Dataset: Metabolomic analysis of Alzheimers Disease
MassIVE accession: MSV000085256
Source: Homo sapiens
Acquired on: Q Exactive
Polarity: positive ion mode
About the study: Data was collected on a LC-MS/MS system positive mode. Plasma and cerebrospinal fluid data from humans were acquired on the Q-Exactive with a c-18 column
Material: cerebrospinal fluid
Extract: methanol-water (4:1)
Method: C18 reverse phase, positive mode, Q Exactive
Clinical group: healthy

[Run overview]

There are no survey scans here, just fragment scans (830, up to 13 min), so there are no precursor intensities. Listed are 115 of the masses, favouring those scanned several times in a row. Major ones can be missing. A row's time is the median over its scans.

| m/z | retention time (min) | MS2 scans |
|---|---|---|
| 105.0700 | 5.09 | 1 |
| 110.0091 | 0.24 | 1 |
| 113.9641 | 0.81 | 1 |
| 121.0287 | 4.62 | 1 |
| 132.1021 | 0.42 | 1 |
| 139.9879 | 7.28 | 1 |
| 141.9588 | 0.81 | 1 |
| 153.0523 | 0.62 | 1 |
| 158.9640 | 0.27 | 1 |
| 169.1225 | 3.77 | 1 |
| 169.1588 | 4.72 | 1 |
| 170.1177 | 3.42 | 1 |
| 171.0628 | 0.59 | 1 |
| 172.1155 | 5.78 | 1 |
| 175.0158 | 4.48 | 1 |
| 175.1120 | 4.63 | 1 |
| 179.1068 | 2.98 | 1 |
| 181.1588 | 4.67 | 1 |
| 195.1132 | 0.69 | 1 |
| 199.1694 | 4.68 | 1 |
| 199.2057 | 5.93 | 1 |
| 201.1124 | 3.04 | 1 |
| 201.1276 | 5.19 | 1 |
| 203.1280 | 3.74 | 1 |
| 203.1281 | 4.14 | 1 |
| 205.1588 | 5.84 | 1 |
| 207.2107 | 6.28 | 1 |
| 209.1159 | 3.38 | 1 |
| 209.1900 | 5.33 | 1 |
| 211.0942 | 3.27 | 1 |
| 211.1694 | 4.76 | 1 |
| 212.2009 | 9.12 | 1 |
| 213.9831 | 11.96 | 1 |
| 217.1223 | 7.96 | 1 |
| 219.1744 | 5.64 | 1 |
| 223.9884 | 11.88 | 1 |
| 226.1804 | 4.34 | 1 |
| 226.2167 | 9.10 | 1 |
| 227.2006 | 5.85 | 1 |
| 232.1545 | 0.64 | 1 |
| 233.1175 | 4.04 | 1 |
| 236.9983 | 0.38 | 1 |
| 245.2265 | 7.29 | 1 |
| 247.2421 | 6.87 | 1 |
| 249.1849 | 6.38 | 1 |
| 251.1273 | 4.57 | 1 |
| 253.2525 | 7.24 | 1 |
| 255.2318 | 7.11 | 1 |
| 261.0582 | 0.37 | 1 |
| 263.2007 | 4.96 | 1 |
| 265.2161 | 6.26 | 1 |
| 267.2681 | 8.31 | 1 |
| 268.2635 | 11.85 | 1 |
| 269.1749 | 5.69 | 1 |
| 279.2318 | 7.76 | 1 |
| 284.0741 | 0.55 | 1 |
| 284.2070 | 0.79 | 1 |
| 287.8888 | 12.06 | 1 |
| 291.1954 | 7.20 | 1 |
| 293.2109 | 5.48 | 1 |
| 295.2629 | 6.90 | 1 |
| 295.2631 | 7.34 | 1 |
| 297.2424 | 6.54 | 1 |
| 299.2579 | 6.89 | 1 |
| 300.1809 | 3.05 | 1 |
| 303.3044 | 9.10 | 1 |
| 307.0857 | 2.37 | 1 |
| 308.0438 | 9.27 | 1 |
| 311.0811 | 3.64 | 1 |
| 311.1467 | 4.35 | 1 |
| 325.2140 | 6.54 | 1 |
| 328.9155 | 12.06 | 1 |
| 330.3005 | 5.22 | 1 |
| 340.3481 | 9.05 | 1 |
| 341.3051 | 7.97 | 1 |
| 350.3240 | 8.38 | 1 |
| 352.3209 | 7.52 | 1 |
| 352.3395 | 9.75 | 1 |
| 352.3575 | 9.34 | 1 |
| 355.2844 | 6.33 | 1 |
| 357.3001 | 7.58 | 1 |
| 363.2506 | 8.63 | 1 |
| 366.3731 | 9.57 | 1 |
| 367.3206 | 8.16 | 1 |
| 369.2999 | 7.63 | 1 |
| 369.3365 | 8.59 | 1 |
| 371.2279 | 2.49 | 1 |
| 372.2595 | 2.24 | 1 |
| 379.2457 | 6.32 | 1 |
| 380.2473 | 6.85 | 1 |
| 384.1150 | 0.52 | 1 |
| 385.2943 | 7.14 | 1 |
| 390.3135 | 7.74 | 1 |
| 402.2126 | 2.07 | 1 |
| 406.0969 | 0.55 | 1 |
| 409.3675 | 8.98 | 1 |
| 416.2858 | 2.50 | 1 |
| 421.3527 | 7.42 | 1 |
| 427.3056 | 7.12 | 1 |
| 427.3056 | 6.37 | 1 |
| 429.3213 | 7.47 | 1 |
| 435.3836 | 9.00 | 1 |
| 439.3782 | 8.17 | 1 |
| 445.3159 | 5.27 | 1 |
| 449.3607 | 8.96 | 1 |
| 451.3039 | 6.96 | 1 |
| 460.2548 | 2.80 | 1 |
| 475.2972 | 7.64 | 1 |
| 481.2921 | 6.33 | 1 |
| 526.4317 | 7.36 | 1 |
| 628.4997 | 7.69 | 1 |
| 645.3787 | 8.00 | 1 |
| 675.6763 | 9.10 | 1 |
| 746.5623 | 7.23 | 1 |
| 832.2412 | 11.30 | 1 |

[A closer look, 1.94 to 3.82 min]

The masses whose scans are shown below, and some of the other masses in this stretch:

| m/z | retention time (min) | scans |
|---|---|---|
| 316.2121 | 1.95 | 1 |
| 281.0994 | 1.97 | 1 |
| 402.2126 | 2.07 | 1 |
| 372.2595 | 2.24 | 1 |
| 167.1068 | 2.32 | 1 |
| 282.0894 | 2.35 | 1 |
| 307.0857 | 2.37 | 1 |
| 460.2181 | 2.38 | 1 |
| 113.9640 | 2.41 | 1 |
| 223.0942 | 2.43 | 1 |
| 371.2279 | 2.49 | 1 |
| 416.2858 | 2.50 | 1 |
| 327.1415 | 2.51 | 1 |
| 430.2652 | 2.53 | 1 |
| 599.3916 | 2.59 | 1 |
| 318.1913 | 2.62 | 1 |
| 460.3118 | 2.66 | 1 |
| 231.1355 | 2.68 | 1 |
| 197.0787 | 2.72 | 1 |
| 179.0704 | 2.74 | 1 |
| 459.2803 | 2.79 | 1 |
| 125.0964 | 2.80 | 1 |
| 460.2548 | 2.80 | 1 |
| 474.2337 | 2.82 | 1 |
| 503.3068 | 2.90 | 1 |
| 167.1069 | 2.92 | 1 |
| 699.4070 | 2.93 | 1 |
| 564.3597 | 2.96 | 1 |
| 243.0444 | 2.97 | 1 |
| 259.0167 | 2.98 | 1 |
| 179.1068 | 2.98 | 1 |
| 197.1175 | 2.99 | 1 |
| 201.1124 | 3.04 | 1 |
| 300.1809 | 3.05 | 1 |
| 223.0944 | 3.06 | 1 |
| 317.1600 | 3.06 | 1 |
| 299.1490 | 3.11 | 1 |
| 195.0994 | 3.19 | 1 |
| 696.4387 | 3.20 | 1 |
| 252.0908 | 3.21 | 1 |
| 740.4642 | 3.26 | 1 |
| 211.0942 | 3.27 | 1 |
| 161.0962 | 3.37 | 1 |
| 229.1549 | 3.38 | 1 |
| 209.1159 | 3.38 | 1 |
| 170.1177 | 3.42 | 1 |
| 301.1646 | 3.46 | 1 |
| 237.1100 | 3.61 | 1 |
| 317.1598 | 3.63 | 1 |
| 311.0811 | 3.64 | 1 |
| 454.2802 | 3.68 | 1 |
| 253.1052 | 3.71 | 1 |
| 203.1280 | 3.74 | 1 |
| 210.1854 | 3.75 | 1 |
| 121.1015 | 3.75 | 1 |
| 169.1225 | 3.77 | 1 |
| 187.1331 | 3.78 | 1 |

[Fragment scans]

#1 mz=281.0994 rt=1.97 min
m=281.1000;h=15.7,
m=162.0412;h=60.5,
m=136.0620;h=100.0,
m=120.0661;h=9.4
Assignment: [M+H]+ of C10H12N6O4; best candidate, uncertain: 3-hydroxy-2-(7H-purin-6-ylcarbamoylamino)butanoic acid, CC(O)C(NC(=O)Nc1ncnc2nc[nH]c12)C(=O)O.
Possible structures for C10H12N6O4 [M+H]+ (probability): 3-hydroxy-2-(7H-purin-6-ylcarbamoylamino)butanoic acid, CC(O)C(NC(=O)Nc1ncnc2nc[nH]c12)C(=O)O: 66%; something else: 34%
Peak assignments: m/z 120.0661 C4H10NO3+; m/z 162.0412 C6H4N5O+; m/z 281.1000 precursor

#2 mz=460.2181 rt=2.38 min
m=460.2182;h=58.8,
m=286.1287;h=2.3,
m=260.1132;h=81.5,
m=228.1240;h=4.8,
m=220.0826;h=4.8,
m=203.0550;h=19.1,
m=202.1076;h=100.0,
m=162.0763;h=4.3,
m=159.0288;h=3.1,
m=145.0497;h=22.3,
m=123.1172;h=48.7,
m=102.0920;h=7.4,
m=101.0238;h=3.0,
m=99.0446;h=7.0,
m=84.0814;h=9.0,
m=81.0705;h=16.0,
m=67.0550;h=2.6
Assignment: Ion formula probably C21H34NO10+.
Possible structures for C21H33NO10 [M+H]+ (probability): CC1(C)CC(OC(=O)CCC(=O)O)CC(C)(C)N1CCOC(=O)CCC(=O)OCC(=O)O (in silico): 11%; something else: 89%
Peak assignments: m/z 81.0705 C6H9+; m/z 84.0814 C5H10N+; m/z 99.0446 C5H7O2+; m/z 102.0920 C5H12NO+; m/z 145.0497 C6H9O4+; m/z 162.0763 C6H12NO4+; m/z 202.1076 C9H16NO4+; m/z 203.0550 C8H11O6+; m/z 220.0826 C8H14NO6+; m/z 228.1240 C11H18NO4+; m/z 260.1132 C11H18NO6+; m/z 460.2182 precursor

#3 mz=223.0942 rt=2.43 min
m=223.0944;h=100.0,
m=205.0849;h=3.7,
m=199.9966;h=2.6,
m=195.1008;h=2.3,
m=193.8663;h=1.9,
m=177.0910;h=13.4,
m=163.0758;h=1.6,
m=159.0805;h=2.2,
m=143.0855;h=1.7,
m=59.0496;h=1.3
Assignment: Ion formula probably C10H16NaO4+.

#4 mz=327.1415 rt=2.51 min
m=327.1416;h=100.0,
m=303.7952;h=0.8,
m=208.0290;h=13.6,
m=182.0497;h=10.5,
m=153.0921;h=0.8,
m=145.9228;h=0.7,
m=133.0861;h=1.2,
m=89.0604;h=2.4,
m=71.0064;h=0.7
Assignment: Fragments with one fitting formula: 153.0921 C9H13O2+, 133.0861 C6H13O3+, 89.0604 C4H9O2+.

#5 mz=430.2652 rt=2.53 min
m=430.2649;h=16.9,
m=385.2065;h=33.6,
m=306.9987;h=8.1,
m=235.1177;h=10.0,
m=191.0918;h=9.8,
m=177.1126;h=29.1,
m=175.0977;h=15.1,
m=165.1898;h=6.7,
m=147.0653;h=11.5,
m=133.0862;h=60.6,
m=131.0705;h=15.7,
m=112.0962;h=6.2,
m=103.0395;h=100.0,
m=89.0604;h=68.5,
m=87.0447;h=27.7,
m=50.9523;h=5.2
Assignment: [M+NH4]+ of C18H36O10; best candidate, uncertain: CCOC(=O)COCCOCCOCCOCCOCCOCCOCCO. Class: Carboxylic acids and derivatives.
Possible structures for C18H36O10 [M+NH4]+ (probability): CCOC(=O)COCCOCCOCCOCCOCCOCCOCCO: 68%; COC(=O)CCOCCOCCOCCOCCOCCOCCOCCO: 5%; something else: 27%
Peak assignments: m/z 87.0447 C4H7O2+; m/z 89.0604 C4H9O2+; m/z 103.0395 C4H7O3+; m/z 131.0705 C6H11O3+; m/z 133.0862 C6H13O3+; m/z 147.0653 C6H11O4+; m/z 175.0977 C8H15O4+; m/z 177.1126 C8H17O4+; m/z 191.0918 C8H15O5+; m/z 235.1177 C10H19O6+; m/z 430.2649 precursor

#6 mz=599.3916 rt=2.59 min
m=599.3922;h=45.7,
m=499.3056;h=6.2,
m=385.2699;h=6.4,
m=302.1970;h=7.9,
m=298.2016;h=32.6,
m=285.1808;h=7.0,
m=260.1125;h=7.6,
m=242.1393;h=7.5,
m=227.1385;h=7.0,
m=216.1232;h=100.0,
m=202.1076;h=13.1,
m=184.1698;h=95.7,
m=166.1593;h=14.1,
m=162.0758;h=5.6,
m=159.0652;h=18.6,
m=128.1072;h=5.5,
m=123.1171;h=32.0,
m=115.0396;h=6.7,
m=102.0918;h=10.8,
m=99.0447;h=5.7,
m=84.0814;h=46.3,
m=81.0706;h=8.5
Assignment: Ion formula probably C31H55N2O9+.
Peak assignments: m/z 81.0706 C6H9+; m/z 84.0814 C5H10N+; m/z 99.0447 C5H7O2+; m/z 102.0918 C5H12NO+; m/z 115.0396 C5H7O3+; m/z 128.1072 C7H14NO+; m/z 159.0652 C7H11O4+; m/z 166.1593 C11H20N+; m/z 184.1698 C11H22NO+; m/z 202.1076 C9H16NO4+; m/z 216.1232 C10H18NO4+; m/z 242.1393 C12H20NO4+; m/z 298.2016 C16H28NO4+; m/z 302.1970 C15H28NO5+; m/z 599.3922 precursor

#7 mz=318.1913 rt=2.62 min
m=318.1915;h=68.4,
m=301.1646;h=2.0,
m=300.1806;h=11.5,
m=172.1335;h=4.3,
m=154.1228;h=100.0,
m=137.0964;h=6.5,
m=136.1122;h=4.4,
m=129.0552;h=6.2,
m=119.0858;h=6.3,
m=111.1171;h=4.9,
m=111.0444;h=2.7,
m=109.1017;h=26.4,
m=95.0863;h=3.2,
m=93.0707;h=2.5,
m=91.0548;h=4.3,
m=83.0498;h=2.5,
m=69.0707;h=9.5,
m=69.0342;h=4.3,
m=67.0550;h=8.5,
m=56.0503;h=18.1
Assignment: Ion formula probably C15H28NO6+. The call may need more than this one scan.
Peak assignments: m/z 67.0550 C5H7+; m/z 69.0342 C4H5O+; m/z 69.0707 C5H9+; m/z 91.0548 C7H7+; m/z 109.1017 C8H13+; m/z 111.1171 C8H15+; m/z 119.0858 C9H11+; m/z 129.0552 C6H9O3+; m/z 137.0964 C9H13O+; m/z 154.1228 C9H16NO+; m/z 172.1335 C9H18NO2+; m/z 318.1915 precursor

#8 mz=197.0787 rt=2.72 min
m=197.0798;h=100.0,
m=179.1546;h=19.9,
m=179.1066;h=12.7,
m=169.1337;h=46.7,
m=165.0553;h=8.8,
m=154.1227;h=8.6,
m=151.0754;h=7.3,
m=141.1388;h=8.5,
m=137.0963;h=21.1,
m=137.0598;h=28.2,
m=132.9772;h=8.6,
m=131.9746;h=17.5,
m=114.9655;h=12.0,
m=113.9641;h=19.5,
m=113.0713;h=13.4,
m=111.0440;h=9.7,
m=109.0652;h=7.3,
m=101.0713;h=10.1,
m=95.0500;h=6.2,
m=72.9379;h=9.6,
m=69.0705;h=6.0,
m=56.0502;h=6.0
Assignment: Fragments with one fitting formula: 101.0713 C4H9N2O+, 69.0705 C5H9+, 56.0502 C3H6N+.

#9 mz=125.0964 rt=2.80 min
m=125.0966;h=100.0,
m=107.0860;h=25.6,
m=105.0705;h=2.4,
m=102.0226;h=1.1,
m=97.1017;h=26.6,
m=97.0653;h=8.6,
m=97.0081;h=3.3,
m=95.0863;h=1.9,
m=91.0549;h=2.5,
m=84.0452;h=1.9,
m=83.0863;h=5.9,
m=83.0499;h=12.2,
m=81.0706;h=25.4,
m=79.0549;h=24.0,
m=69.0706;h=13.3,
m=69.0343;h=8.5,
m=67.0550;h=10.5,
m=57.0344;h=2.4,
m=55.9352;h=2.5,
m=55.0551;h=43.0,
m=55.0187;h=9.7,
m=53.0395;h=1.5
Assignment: Likely formula C8H12O ([M+H]+, ion C8H13O+).
Peak assignments: m/z 55.0187 C3H3O+ loss of C5H10; m/z 55.0551 C4H7+ loss of C4H6O; m/z 57.0344 C3H5O+ loss of C5H8; m/z 67.0550 C5H7+ loss of C3H6O; m/z 69.0343 C4H5O+ loss of C4H8; m/z 69.0706 C5H9+ loss of C3H4O; m/z 79.0549 C6H7+ loss of C2H6O; m/z 81.0706 C6H9+ loss of C2H4O; m/z 83.0499 C5H7O+ loss of C3H6; m/z 83.0863 C6H11+ loss of C2H2O; m/z 91.0549 C7H7+; m/z 95.0863 C7H11+ loss of CH2O; m/z 97.0653 C6H9O+ loss of C2H4; m/z 97.1017 C7H13+ loss of CO; m/z 107.0860 C8H11+ loss of H2O; m/z 125.0966 precursor

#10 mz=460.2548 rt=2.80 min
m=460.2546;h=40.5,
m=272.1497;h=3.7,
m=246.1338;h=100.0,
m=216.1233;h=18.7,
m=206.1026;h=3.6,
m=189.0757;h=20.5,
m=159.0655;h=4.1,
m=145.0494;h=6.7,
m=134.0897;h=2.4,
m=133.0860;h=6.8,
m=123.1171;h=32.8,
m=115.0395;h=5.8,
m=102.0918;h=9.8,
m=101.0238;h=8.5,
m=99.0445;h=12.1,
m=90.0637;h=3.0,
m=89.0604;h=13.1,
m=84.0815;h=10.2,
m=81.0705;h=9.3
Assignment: Likely formula C22H37NO9 ([M+H]+, ion C22H38NO9+).
Possible structures for C22H37NO9 [M+H]+ (probability): COC(=O)CCC(=O)OC1CC(C)(C)N(CCOC(=O)CCC(=O)OCCO)C(C)(C)C1 (in silico): 20%; something else: 80%
Peak assignments: m/z 81.0705 C6H9+; m/z 84.0815 C5H10N+; m/z 89.0604 C4H9O2+; m/z 99.0445 C5H7O2+; m/z 101.0238 C4H5O3+; m/z 102.0918 C5H12NO+; m/z 115.0395 C5H7O3+; m/z 133.0860 C6H13O3+; m/z 145.0494 C6H9O4+; m/z 159.0655 C7H11O4+; m/z 189.0757 C8H13O5+; m/z 216.1233 C10H18NO4+; m/z 246.1338 C11H20NO5+; m/z 460.2546 precursor

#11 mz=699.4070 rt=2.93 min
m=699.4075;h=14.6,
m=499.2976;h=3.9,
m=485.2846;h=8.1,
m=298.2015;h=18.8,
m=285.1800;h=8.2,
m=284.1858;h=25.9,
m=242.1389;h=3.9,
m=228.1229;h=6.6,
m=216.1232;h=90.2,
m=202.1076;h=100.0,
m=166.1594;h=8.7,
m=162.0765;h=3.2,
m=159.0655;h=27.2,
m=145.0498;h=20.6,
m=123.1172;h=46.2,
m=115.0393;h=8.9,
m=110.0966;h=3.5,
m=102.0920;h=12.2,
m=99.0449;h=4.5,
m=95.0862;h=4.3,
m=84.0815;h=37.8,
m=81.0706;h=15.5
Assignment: Fragments with one fitting formula: 166.1594 C11H20N+, 115.0393 C5H7O3+, 102.0920 C5H12NO+, 84.0815 C5H10N+, 81.0706 C6H9+.

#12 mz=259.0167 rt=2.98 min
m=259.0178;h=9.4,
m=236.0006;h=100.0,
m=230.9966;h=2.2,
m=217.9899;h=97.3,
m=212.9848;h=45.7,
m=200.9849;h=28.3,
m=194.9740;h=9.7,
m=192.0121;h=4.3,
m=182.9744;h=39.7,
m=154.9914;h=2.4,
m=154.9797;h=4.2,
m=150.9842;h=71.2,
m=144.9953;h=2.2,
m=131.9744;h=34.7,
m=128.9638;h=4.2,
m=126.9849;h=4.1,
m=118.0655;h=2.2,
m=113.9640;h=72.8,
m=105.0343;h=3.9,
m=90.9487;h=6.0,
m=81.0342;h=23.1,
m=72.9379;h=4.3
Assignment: Likely inorganic or metal-containing ion.

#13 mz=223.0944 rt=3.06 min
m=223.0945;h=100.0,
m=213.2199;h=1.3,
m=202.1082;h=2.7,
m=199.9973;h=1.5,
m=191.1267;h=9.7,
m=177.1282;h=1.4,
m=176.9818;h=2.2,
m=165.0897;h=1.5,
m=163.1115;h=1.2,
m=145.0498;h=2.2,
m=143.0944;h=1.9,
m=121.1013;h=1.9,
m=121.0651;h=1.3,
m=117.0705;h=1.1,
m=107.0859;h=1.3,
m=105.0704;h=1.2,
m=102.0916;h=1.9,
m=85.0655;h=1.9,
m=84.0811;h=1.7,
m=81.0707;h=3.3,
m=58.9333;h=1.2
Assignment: Fragments with one fitting formula: 107.0859 C8H11+, 102.0916 C5H12NO+, 85.0655 C5H9O+, 84.0811 C5H10N+, 81.0707 C6H9+.

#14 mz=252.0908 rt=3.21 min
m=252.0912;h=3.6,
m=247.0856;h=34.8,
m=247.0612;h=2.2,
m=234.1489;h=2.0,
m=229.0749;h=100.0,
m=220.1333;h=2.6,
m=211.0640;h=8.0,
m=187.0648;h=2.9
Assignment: Likely metal adduct ion.

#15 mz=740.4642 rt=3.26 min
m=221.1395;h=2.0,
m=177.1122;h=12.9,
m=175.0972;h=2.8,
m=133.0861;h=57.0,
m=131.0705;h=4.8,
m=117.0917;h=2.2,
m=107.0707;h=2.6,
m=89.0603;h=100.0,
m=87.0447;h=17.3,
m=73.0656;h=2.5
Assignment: Likely HO-PEG16-OH, OCCOCCOCCOCCOCCOCCOCCOCCOCCOCCOCCOCCOCCOCCOCCOCCO (C32H66O17, [M+NH4]+). Class: Organooxygen compounds.
Possible structures for C32H66O17 [M+NH4]+ (probability): HO-PEG16-OH, OCCOCCOCCOCCOCCOCCOCCOCCOCCOCCOCCOCCOCCOCCOCCOCCO: 84%; something else: 16%
Peak assignments: m/z 87.0447 C4H7O2+; m/z 89.0603 C4H9O2+; m/z 131.0705 C6H11O3+; m/z 133.0861 C6H13O3+; m/z 177.1122 C8H17O4+

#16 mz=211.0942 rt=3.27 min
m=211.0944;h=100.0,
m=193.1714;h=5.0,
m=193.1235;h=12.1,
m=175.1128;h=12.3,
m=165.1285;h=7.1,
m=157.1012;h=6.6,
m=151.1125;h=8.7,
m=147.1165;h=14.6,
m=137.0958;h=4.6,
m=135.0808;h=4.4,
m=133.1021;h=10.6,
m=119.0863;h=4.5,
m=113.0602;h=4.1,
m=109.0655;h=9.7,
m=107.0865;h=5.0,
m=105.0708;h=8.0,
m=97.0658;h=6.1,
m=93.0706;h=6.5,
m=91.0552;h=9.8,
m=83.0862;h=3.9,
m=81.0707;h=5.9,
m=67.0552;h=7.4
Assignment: Likely formula C9H16O4 ([M+Na]+, ion C9H16NaO4+).
Possible structures for C9H16O4 [M+Na]+ (probability): Azelaic acid, O=C(O)CCCCCCCC(=O)O: 8%; Suberic acid monomethyl ester, COC(=O)CCCCCCC(=O)O: 4%; something else: 88%
Peak assignments: m/z 67.0552 C5H7+; m/z 81.0707 C6H9+; m/z 83.0862 C6H11+; m/z 91.0552 C7H7+; m/z 93.0706 C7H9+; m/z 97.0658 C6H9O+; m/z 105.0708 C8H9+; m/z 107.0865 C8H11+; m/z 109.0655 C7H9O+; m/z 113.0602 C6H9O2+ loss of C3H7NaO2; m/z 119.0863 C9H11+; m/z 135.0808 C9H11O+; m/z 137.0958 C9H13O+; m/z 211.0944 precursor

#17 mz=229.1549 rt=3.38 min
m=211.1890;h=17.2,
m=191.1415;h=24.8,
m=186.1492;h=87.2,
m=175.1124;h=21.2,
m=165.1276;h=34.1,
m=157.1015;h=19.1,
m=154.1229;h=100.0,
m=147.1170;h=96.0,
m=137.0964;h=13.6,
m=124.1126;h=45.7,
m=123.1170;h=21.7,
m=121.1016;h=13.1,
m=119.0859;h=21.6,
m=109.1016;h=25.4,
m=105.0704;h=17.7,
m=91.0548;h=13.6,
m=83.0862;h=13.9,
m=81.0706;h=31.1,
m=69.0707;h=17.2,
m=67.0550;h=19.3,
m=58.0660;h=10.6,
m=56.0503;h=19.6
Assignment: Ion formula probably C11H21N2O3+. The call may need more than this one scan.
Possible structures for C11H20N2O3 [M+H]+ (probability): Desthiobiotin methyl ester, COC(=O)CCCCCC1NC(=O)NC1C: 19%; something else: 81%
Peak assignments: m/z 56.0503 C3H6N+; m/z 58.0660 C3H8N+; m/z 67.0550 C5H7+; m/z 69.0707 C5H9+; m/z 81.0706 C6H9+; m/z 83.0862 C6H11+; m/z 91.0548 C7H7+; m/z 105.0704 C8H9+; m/z 109.1016 C8H13+; m/z 119.0859 C9H11+; m/z 124.1126 C8H14N+; m/z 137.0964 C9H13O+ loss of C2H8N2O2; m/z 154.1229 C9H16NO+ loss of C2H5NO2; m/z 186.1492 C10H20NO2+ loss of HNCO

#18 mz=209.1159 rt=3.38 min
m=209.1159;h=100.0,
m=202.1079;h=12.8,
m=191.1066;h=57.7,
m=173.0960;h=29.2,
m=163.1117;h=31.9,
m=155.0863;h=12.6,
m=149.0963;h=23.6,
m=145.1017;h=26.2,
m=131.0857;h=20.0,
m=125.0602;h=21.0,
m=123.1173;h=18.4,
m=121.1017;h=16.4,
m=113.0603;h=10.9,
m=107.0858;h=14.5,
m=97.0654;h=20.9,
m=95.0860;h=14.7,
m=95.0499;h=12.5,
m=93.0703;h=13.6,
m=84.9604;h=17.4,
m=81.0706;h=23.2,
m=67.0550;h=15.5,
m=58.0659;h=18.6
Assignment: Losses from the precursor: H2O to 191.1066, 2 H2O to 173.0960, CH2O2 to 163.1117, C2H4O2 to 149.0963. Fragments with one fitting formula: 149.0963 C10H13O+, 145.1017 C11H13+, 131.0857 C10H11+, 125.0602 C7H9O2+, 113.0603 C6H9O2+, 107.0858 C8H11+, 97.0654 C6H9O+, 95.0860 C7H11+, 93.0703 C7H9+, 81.0706 C6H9+, 67.0550 C5H7+, 58.0659 C3H8N+.

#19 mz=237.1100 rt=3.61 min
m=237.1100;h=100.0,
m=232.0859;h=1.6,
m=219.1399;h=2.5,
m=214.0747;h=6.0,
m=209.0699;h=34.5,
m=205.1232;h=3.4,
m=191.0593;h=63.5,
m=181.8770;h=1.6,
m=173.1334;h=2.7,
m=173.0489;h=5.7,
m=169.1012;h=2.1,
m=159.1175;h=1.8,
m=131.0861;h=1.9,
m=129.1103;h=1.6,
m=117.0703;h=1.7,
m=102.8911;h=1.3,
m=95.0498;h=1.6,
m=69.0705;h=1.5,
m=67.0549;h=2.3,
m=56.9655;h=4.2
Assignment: Ion formula C11H18NaO4+; adduct and structure open. This ion alone may not settle the call.

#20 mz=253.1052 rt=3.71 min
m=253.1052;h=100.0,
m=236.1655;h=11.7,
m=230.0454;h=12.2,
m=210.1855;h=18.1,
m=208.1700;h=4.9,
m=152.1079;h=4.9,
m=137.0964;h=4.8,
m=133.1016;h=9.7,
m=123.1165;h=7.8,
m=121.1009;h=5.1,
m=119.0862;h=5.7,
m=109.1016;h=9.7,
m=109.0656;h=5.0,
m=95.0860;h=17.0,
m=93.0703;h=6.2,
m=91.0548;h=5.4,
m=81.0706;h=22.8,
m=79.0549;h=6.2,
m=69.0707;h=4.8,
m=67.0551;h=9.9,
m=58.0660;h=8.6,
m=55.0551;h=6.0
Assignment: Ion formula probably C11H18NaO5+. This ion alone may not settle the call.
Peak assignments: m/z 55.0551 C4H7+; m/z 67.0551 C5H7+; m/z 69.0707 C5H9+; m/z 79.0549 C6H7+; m/z 81.0706 C6H9+; m/z 91.0548 C7H7+; m/z 93.0703 C7H9+; m/z 95.0860 C7H11+; m/z 109.0656 C7H9O+; m/z 109.1016 C8H13+; m/z 119.0862 C9H11+; m/z 133.1016 C10H13+; m/z 137.0964 C9H13O+; m/z 253.1052 precursor

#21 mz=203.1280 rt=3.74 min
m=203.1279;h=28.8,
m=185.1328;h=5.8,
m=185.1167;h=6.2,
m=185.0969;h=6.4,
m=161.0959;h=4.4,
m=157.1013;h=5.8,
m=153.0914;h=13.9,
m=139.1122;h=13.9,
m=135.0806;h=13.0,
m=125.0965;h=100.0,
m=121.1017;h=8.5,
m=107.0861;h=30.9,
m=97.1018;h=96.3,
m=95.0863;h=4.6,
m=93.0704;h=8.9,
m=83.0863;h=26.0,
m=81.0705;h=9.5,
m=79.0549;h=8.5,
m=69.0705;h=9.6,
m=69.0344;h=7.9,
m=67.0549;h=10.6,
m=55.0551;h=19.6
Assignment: [M+H]+ of C10H18O4; best candidate, uncertain: COC(=O)CCCCCCCC(=O)O.
Possible structures for C10H18O4 [M+H]+ (probability): COC(=O)CCCCCCCC(=O)O: 64%; Sebacic acid, O=C(O)CCCCCCCCC(=O)O: 9%; something else: 27%
Peak assignments: m/z 55.0551 C4H7+; m/z 67.0549 C5H7+; m/z 69.0344 C4H5O+; m/z 69.0705 C5H9+; m/z 79.0549 C6H7+; m/z 81.0705 C6H9+; m/z 83.0863 C6H11+; m/z 93.0704 C7H9+; m/z 95.0863 C7H11+; m/z 97.1018 C7H13+; m/z 107.0861 C8H11+; m/z 125.0965 C8H13O+ loss of C2H6O3; m/z 135.0806 C9H11O+; m/z 139.1122 C9H15O+ loss of CH2O2 + H2O; m/z 153.0914 C9H13O2+; m/z 203.1279 precursor

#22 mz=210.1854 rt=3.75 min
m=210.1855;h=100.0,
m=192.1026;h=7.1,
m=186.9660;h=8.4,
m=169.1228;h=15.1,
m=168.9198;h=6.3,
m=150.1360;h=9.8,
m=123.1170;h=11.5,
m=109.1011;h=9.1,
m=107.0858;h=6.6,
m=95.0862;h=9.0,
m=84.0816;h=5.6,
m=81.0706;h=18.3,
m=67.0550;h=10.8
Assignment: Likely formula C13H23NO ([M+H]+, ion C13H24NO+).
Possible structures for C13H23NO [M+H]+ (probability): SW-B, CCCCC(C)C=C(C)C=C(C)C(N)=O: 11%; Labienoxime, C=CC(C)=CCC(C)(C)C(=NO)C(C)C: 7%; 3-amino-1-(2,6,6-trimethylcyclohex-3-en-1-yl)butan-1-one, CC(N)CC(=O)C1C(C)C=CCC1(C)C: 4%; something else: 78%
Peak assignments: m/z 67.0550 C5H7+; m/z 81.0706 C6H9+; m/z 84.0816 C5H10N+; m/z 95.0862 C7H11+; m/z 107.0858 C8H11+; m/z 109.1011 C8H13+; m/z 210.1855 precursor

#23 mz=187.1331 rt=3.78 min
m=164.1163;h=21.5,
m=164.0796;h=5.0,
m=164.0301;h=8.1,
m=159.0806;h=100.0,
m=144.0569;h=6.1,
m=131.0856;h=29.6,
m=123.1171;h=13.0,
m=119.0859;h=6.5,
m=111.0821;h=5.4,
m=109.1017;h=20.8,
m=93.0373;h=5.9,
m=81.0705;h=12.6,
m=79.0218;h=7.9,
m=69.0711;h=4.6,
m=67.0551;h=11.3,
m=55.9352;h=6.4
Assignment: Likely formula C10H18O3 ([M+H]+, ion C10H19O3+).

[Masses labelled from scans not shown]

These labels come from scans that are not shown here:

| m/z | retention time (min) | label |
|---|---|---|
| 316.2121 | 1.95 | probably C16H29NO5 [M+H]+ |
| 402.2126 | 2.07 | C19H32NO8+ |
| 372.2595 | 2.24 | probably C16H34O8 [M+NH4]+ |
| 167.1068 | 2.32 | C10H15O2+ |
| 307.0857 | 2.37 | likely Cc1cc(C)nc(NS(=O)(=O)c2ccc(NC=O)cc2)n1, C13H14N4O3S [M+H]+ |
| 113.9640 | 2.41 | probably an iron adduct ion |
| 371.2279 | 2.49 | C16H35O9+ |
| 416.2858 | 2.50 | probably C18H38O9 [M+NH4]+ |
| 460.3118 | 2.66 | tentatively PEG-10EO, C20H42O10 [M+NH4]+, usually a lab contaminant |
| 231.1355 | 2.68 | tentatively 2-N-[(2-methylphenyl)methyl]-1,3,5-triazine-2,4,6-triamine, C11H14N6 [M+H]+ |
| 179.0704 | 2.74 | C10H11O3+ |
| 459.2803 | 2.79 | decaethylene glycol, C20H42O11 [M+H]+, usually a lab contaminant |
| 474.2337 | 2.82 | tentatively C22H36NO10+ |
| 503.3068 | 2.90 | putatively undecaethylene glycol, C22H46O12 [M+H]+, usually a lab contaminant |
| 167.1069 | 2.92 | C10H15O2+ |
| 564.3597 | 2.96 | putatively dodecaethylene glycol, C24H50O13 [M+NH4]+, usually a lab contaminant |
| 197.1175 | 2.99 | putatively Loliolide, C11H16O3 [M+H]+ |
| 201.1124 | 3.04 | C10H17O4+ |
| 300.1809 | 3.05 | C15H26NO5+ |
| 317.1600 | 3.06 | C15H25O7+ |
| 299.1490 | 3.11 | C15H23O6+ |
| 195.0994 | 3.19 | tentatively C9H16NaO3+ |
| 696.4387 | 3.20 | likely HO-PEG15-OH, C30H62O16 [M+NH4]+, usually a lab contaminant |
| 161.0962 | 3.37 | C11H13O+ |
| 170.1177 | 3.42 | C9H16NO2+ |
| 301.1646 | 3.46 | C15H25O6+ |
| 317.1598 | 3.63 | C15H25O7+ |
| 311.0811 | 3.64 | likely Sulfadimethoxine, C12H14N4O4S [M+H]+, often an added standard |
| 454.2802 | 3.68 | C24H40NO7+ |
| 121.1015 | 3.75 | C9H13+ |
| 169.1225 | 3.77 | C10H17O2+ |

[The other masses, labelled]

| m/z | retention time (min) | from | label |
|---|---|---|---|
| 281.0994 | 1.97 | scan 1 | tentatively 3-hydroxy-2-(7H-purin-6-ylcarbamoylamino)butanoic acid, C10H12N6O4 [M+H]+ |
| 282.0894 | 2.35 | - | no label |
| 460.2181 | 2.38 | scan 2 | tentatively C21H34NO10+ |
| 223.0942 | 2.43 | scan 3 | tentatively C10H16NaO4+ |
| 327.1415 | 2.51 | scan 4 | no label |
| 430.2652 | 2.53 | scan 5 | tentatively CCOC(=O)COCCOCCOCCOCCOCCOCCOCCO, C18H36O10 [M+NH4]+, usually a lab contaminant |
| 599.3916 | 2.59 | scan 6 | tentatively C31H55N2O9+ |
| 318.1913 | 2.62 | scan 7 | tentatively C15H28NO6+ |
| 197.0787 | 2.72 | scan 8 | no label |
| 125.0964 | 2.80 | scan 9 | probably C8H12O [M+H]+ |
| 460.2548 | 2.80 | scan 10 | probably C22H37NO9 [M+H]+ |
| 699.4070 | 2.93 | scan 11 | no label |
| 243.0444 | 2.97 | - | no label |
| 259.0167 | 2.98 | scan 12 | probably an inorganic or metal-containing ion |
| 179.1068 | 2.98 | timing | probably [M+H-H2O]+ of the molecule that gives 197.1175 (putatively Loliolide) |
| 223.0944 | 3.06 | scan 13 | no label |
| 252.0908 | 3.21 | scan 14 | probably a metal adduct ion |
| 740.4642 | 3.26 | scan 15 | likely HO-PEG16-OH, C32H66O17 [M+NH4]+, usually a lab contaminant |
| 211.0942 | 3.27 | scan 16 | probably C9H16O4 [M+Na]+ |
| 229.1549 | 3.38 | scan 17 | tentatively C11H21N2O3+ |
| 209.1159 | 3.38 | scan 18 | no label |
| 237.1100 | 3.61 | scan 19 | probably C11H18NaO4+ |
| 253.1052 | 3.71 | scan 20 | tentatively C11H18NaO5+ |
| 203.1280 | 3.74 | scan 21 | tentatively COC(=O)CCCCCCCC(=O)O, C10H18O4 [M+H]+ |
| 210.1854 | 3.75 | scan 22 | probably C13H23NO [M+H]+ |
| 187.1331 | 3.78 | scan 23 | probably C10H18O3 [M+H]+ |

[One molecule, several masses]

- At 2.99 min, 2 masses probably come from one molecule, putatively Loliolide (C11H16O3): 197.1175 [M+H]+ and 179.1068 [M+H-H2O]+.